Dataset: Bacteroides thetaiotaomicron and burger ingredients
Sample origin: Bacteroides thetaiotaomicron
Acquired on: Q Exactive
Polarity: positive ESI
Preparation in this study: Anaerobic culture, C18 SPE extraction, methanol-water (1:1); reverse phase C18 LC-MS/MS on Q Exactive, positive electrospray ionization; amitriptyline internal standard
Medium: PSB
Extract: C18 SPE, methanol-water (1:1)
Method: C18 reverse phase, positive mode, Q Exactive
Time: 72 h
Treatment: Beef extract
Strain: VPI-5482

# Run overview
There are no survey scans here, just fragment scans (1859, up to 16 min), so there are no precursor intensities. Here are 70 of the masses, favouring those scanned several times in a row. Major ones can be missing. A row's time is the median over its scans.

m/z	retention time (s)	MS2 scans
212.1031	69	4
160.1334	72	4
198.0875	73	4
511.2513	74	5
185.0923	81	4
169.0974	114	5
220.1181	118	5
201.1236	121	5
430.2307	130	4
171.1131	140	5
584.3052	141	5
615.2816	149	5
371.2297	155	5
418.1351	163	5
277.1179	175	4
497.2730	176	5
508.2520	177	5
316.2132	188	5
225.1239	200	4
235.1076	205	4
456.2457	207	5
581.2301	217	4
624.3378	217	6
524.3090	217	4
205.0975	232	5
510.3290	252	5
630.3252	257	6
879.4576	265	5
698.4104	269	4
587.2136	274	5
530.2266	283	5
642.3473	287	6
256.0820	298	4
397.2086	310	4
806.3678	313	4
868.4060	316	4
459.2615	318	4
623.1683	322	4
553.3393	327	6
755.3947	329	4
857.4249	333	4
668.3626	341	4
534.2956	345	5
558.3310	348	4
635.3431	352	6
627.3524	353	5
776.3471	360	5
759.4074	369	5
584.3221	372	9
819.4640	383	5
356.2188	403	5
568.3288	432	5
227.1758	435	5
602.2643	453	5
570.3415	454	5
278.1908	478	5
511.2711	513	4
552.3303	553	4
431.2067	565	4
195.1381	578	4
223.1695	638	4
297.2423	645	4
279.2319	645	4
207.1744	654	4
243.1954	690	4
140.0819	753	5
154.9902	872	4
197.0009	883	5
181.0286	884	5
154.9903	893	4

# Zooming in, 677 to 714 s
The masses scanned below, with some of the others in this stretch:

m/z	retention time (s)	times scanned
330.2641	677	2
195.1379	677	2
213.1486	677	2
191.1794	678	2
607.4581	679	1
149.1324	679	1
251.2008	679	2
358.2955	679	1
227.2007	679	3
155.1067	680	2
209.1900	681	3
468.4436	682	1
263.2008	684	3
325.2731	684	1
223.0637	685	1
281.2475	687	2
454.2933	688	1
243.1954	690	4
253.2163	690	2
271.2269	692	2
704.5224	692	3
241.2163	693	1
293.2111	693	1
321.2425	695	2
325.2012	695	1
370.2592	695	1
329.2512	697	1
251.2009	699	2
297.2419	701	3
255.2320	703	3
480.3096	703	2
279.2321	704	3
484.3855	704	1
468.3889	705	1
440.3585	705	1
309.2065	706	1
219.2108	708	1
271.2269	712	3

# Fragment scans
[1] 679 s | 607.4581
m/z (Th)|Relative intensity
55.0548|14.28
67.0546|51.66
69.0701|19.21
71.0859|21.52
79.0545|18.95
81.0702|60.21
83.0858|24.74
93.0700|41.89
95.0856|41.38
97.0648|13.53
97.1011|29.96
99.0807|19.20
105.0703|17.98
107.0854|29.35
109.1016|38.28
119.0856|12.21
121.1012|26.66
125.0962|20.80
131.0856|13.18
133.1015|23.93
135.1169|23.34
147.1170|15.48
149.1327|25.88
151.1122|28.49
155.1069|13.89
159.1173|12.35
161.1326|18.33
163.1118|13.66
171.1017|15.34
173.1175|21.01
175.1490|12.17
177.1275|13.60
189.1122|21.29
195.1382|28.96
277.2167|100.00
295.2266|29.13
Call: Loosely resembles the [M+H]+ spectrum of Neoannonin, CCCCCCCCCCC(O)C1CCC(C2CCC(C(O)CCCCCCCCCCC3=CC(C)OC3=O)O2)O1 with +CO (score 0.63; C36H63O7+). Ranked ion formulas (unconfirmed): C36H63O7+, score 0.82. If right, neutral C36H62O7, [M+H]+. If C36H63O7+: peaks explained: 295.2266 C18H31O3+, 277.2167 C18H29O2+, 195.1382 C12H19O2+, 189.1122 C9H17O4+, 177.1275 C12H17O+, 175.1490 C13H19+, 173.1175 C9H17O3+, 171.1017 C9H15O3+, 163.1118 C11H15O+, 161.1326 C12H17+, 159.1173 C12H15+, 155.1069 C9H15O2+, 151.1122 C10H15O+, 149.1327 C11H17+, 147.1170 C11H15+, 135.1169 C10H15+, 133.1015 C10H13+, 131.0856 C10H11+, 125.0962 C8H13O+, 121.1012 C9H13+, 119.0856 C9H11+, 109.1016 C8H13+, 107.0854 C8H11+, 105.0703 C8H9+, 99.0807 C6H11O+, 97.1011 C7H13+, 97.0648 C6H9O+, 95.0856 C7H11+, 93.0700 C7H9+, 83.0858 C6H11+, 81.0702 C6H9+, 79.0545 C6H7+, 71.0859 C5H11+, 69.0701 C5H9+, 67.0546 C5H7+, 55.0548 C4H7+.

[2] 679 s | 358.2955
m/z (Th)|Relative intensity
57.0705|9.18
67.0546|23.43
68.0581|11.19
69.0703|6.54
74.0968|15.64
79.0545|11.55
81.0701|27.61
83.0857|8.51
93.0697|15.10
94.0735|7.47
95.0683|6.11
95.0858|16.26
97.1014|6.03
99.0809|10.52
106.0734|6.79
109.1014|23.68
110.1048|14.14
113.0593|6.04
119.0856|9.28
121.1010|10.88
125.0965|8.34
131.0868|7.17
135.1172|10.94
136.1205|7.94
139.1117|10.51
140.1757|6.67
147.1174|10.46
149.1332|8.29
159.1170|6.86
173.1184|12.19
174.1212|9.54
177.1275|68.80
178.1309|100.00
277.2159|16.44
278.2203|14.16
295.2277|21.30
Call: Best ion formula, uncertain: C20H40NO4+. Another ion of the same compound would help confirm this.
Peak assignments:
295.2277 C18H31O3+
277.2159 C18H29O2+
177.1275 C12H17O+
159.1170 C12H15+
149.1332 C11H17+
147.1174 C11H15+
139.1117 C9H15O+
135.1172 C10H15+
125.0965 C8H13O+
121.1010 C9H13+
119.0856 C9H11+
113.0593 C6H9O2+
109.1014 C8H13+
99.0809 C6H11O+
97.1014 C7H13+
95.0858 C7H11+
93.0697 C7H9+
83.0857 C6H11+
81.0701 C6H9+
79.0545 C6H7+
74.0968 C4H12N+
69.0703 C5H9+
67.0546 C5H7+
57.0705 C4H9+

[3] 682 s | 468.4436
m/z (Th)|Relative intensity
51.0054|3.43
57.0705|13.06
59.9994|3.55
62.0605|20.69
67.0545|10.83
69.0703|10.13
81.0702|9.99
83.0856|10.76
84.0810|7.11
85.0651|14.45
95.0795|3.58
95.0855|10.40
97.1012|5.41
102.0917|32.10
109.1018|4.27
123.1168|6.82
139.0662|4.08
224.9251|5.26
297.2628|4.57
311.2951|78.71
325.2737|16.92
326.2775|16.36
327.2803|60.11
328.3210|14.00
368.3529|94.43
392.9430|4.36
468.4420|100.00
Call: Best ion formula, uncertain: C29H58NO3+. A better scan would help confirm this.
Chance of each structure for C29H57NO3 [M+H]+:
CCCCCCCCCCCCCCCCCC(=O)OCCN1C(C)(C)CC(O)CC1(C)C, p=44%
none of these, p=56%
Peak assignments:
468.4420 precursor
368.3529 C23H46NO2+
328.3210 C20H42NO2+
325.2737 C20H37O3+
311.2951 C20H39O2+
123.1168 C9H15+
109.1018 C8H13+
102.0917 C5H12NO+
97.1012 C7H13+
95.0855 C7H11+
85.0651 C5H9O+
84.0810 C5H10N+
83.0856 C6H11+
81.0702 C6H9+
69.0703 C5H9+
67.0545 C5H7+
62.0605 C2H8NO+
57.0705 C4H9+

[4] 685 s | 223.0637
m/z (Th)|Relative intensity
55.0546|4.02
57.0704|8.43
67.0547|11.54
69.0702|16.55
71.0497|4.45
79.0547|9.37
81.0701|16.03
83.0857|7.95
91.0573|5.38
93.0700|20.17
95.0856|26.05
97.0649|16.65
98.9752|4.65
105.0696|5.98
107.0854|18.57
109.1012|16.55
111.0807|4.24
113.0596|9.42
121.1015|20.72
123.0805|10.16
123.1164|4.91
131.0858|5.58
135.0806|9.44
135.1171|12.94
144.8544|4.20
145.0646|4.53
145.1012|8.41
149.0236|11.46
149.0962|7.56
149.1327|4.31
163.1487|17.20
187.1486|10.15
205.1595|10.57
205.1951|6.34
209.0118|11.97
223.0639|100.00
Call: Low-mass fragments fit 135.0806 C9H11O+, 131.0858 C10H11+, 111.0807 C7H11O+, 107.0854 C8H11+, 105.0696 C8H9+, 97.0649 C6H9O+, 95.0856 C7H11+, 93.0700 C7H9+, 83.0857 C6H11+, 81.0701 C6H9+, 79.0547 C6H7+, 71.0497 C4H7O+, 69.0702 C5H9+, 67.0547 C5H7+, 57.0704 C4H9+, 55.0546 C4H7+.

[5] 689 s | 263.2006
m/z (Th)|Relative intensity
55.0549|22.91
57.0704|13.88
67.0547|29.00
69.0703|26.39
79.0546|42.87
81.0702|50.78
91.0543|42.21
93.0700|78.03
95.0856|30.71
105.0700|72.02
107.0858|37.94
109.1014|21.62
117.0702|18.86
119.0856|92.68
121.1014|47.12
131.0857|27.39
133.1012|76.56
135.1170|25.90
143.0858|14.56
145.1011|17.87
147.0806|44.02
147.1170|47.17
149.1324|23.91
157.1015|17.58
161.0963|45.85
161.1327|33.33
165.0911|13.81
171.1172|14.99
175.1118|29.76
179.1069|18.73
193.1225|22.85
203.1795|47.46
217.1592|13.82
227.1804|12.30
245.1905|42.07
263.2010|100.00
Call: A weak lead: FA 17:3;O, C17H28O3, [M+H-H2O]+.
Peak assignments:
263.2010 precursor
245.1905 C17H25O+
227.1804 C17H23+
217.1592 C15H21O+
203.1795 C15H23+
193.1225 C12H17O2+
179.1069 C11H15O2+
175.1118 C12H15O+
165.0911 C10H13O2+
161.1327 C12H17+
161.0963 C11H13O+
149.1324 C11H17+
147.1170 C11H15+
147.0806 C10H11O+
145.1011 C11H13+
143.0858 C11H11+
135.1170 C10H15+
133.1012 C10H13+
131.0857 C10H11+
121.1014 C9H13+
119.0856 C9H11+
117.0702 C9H9+
109.1014 C8H13+
107.0858 C8H11+
105.0700 C8H9+
95.0856 C7H11+
93.0700 C7H9+
91.0543 C7H7+
81.0702 C6H9+
79.0546 C6H7+
69.0703 C5H9+
67.0547 C5H7+
57.0704 C4H9+
55.0549 C4H7+

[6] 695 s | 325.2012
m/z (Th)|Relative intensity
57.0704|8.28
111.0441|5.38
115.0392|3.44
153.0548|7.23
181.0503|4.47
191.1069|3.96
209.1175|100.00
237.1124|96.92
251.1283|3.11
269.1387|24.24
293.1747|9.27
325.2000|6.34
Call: Likely formula C18H28O5 ([M+H]+, ion C18H29O5+).
Peak assignments:
325.2000 precursor
293.1747 C17H25O4+
269.1387 C14H21O5+
237.1124 C13H17O4+
209.1175 C12H17O3+
181.0503 C9H9O4+
153.0548 C8H9O3+
111.0441 C6H7O2+
57.0704 C4H9+

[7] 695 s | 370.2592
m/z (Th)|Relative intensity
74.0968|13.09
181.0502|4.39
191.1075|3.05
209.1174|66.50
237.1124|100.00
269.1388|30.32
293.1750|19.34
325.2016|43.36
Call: Best ion formula, uncertain: C20H36NO5+.
Peak assignments:
325.2016 C18H29O5+
293.1750 C17H25O4+
269.1388 C14H21O5+
209.1174 C12H17O3+
181.0502 C9H9O4+

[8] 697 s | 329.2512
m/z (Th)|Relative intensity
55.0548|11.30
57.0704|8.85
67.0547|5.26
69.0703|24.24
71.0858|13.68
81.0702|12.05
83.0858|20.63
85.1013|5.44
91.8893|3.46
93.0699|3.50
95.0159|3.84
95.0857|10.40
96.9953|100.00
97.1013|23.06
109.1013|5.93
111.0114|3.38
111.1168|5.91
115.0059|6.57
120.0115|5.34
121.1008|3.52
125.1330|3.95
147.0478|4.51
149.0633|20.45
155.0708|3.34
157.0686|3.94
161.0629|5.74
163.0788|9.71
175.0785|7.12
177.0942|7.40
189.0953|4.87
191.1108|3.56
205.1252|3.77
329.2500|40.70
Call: Low-mass fragments fit 111.1168 C8H15+, 109.1013 C8H13+, 97.1013 C7H13+, 95.0857 C7H11+, 85.1013 C6H13+, 83.0858 C6H11+, 81.0702 C6H9+, 71.0858 C5H11+, 69.0703 C5H9+, 67.0547 C5H7+, 57.0704 C4H9+, 55.0548 C4H7+.

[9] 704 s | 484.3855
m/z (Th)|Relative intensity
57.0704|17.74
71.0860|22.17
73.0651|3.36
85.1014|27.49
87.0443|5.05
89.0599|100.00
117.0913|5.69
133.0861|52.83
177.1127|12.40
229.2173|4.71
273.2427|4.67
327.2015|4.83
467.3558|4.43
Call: [M+NH4]+ of C24H50O8; a weak lead is CCCCCCCCCCOCCOCCOCCOCCOCCOCCOCCO or something close to it. Likely class: Organooxygen compounds.
Peak assignments:
327.2015 C14H31O8+
229.2173 C14H29O2+
177.1127 C8H17O4+
133.0861 C6H13O3+
117.0913 C6H13O2+
89.0599 C4H9O2+
87.0443 C4H7O2+
85.1014 C6H13+
71.0860 C5H11+
57.0704 C4H9+

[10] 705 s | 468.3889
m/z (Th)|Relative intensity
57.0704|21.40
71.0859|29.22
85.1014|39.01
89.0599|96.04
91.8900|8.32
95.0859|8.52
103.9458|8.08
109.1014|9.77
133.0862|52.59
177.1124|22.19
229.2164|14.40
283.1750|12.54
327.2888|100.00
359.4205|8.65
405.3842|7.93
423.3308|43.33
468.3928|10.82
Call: Best ion formula, uncertain: C24H54NO7+.
Peak assignments:
468.3928 precursor
423.3308 C22H47O7+
283.1750 C12H27O7+
229.2164 C14H29O2+
109.1014 C8H13+
95.0859 C7H11+
85.1014 C6H13+
71.0859 C5H11+
57.0704 C4H9+

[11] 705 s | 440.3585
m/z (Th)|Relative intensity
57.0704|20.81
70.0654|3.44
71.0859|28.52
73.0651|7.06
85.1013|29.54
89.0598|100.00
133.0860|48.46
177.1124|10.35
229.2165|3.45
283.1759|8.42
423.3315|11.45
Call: [M+NH4]+ of C22H46O7; a weak lead is CCCCCCCCCCOCCOCCOCCOCCOCCOCCO or something close to it. Likely class: Organooxygen compounds.
Peak assignments:
423.3315 C22H47O7+
283.1759 C12H27O7+
177.1124 C8H17O4+
133.0860 C6H13O3+
89.0598 C4H9O2+
85.1013 C6H13+
73.0651 C4H9O+
71.0859 C5H11+
57.0704 C4H9+

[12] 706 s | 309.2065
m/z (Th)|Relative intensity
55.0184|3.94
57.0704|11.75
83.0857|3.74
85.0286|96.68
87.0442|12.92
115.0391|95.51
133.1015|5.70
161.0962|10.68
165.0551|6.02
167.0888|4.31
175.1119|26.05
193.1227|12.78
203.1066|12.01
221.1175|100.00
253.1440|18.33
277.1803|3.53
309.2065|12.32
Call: Likely formula C18H28O4 ([M+H]+, ion C18H29O4+).
Peak assignments:
309.2065 precursor
253.1440 C14H21O4+
221.1175 C13H17O3+
193.1227 C12H17O2+
175.1119 C12H15O+
165.0551 C9H9O3+
161.0962 C11H13O+
133.1015 C10H13+
115.0391 C5H7O3+
87.0442 C4H7O2+
85.0286 C4H5O2+
57.0704 C4H9+

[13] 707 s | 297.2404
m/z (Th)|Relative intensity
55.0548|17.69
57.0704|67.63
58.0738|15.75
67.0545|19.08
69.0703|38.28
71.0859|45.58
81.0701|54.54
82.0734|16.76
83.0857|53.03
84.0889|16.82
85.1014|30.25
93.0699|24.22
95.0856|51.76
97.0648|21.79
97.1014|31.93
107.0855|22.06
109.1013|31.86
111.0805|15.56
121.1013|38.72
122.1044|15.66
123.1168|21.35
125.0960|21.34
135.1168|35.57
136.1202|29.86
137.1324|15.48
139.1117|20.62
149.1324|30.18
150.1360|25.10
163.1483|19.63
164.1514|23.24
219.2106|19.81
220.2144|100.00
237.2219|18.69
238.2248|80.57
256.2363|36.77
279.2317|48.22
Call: Best ion formula, uncertain: C18H33O3+.
Peak assignments:
279.2317 C18H31O2+
237.2219 C16H29O+
219.2106 C16H27+
163.1483 C12H19+
149.1324 C11H17+
139.1117 C9H15O+
137.1324 C10H17+
135.1168 C10H15+
125.0960 C8H13O+
123.1168 C9H15+
121.1013 C9H13+
111.0805 C7H11O+
109.1013 C8H13+
107.0855 C8H11+
97.1014 C7H13+
97.0648 C6H9O+
95.0856 C7H11+
93.0699 C7H9+
85.1014 C6H13+
83.0857 C6H11+
81.0701 C6H9+
71.0859 C5H11+
69.0703 C5H9+
67.0545 C5H7+
57.0704 C4H9+
55.0548 C4H7+

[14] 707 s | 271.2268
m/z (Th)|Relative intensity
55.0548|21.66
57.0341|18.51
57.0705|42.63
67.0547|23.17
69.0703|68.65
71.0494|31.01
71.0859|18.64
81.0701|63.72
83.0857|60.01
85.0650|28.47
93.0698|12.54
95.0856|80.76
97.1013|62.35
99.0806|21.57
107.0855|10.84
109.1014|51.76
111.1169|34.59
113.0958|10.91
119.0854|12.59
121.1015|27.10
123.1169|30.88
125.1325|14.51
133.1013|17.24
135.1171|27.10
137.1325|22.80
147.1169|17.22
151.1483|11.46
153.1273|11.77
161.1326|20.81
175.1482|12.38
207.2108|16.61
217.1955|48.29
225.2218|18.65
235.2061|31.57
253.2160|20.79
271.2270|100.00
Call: Composition C16H31O3+; not identified further. Likely class: Fatty Acyls.
Peak assignments:
271.2270 precursor
253.2160 C16H29O2+
235.2061 C16H27O+
225.2218 C15H29O+
217.1955 C16H25+
207.2108 C15H27+
175.1482 C13H19+
153.1273 C10H17O+
151.1483 C11H19+
147.1169 C11H15+
137.1325 C10H17+
135.1171 C10H15+
133.1013 C10H13+
125.1325 C9H17+
123.1169 C9H15+
121.1015 C9H13+
119.0854 C9H11+
113.0958 C7H13O+
111.1169 C8H15+
109.1014 C8H13+
107.0855 C8H11+
99.0806 C6H11O+
97.1013 C7H13+
95.0856 C7H11+
93.0698 C7H9+
85.0650 C5H9O+
83.0857 C6H11+
81.0701 C6H9+
71.0859 C5H11+
71.0494 C4H7O+
69.0703 C5H9+
67.0547 C5H7+
57.0705 C4H9+
57.0341 C3H5O+
55.0548 C4H7+

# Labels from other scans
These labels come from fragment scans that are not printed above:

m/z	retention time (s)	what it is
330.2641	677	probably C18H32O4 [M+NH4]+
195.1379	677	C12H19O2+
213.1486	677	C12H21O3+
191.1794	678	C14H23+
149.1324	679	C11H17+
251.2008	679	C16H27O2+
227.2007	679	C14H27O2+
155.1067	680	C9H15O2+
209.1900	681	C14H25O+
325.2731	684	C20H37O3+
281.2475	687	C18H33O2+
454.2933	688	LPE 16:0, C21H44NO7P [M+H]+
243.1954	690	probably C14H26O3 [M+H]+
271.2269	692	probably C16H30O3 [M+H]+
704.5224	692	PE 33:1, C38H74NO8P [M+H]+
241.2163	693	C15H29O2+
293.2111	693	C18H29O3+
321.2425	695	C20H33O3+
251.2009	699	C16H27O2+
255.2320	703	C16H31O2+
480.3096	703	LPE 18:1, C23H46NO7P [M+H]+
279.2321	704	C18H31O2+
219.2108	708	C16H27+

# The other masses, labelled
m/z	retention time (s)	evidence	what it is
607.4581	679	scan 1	unknown
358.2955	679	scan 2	tentatively C20H40NO4+
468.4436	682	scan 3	tentatively C29H58NO3+
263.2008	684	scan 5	tentatively FA 17:3;O, C17H28O3 [M+H-H2O]+
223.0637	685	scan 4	unknown
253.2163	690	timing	probably [M+H-H2O]+ of the molecule that gives 271.2269 (C16H30O3)
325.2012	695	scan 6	probably C18H28O5 [M+H]+
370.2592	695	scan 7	tentatively C20H36NO5+
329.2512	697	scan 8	unknown
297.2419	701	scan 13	tentatively C18H33O3+
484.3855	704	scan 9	tentatively CCCCCCCCCCOCCOCCOCCOCCOCCOCCOCCO or an isomer, C24H50O8 [M+NH4]+, usually a lab contaminant
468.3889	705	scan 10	tentatively C24H54NO7+
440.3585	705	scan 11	tentatively CCCCCCCCCCOCCOCCOCCOCCOCCOCCO or an isomer, C22H46O7 [M+NH4]+, usually a lab contaminant
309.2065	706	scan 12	probably C18H28O4 [M+H]+
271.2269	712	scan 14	C16H31O3+

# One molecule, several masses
- At 692 s, 2 masses probably come from one molecule, C16H30O3: 271.2269 [M+H]+ and 253.2163 [M+H-H2O]+.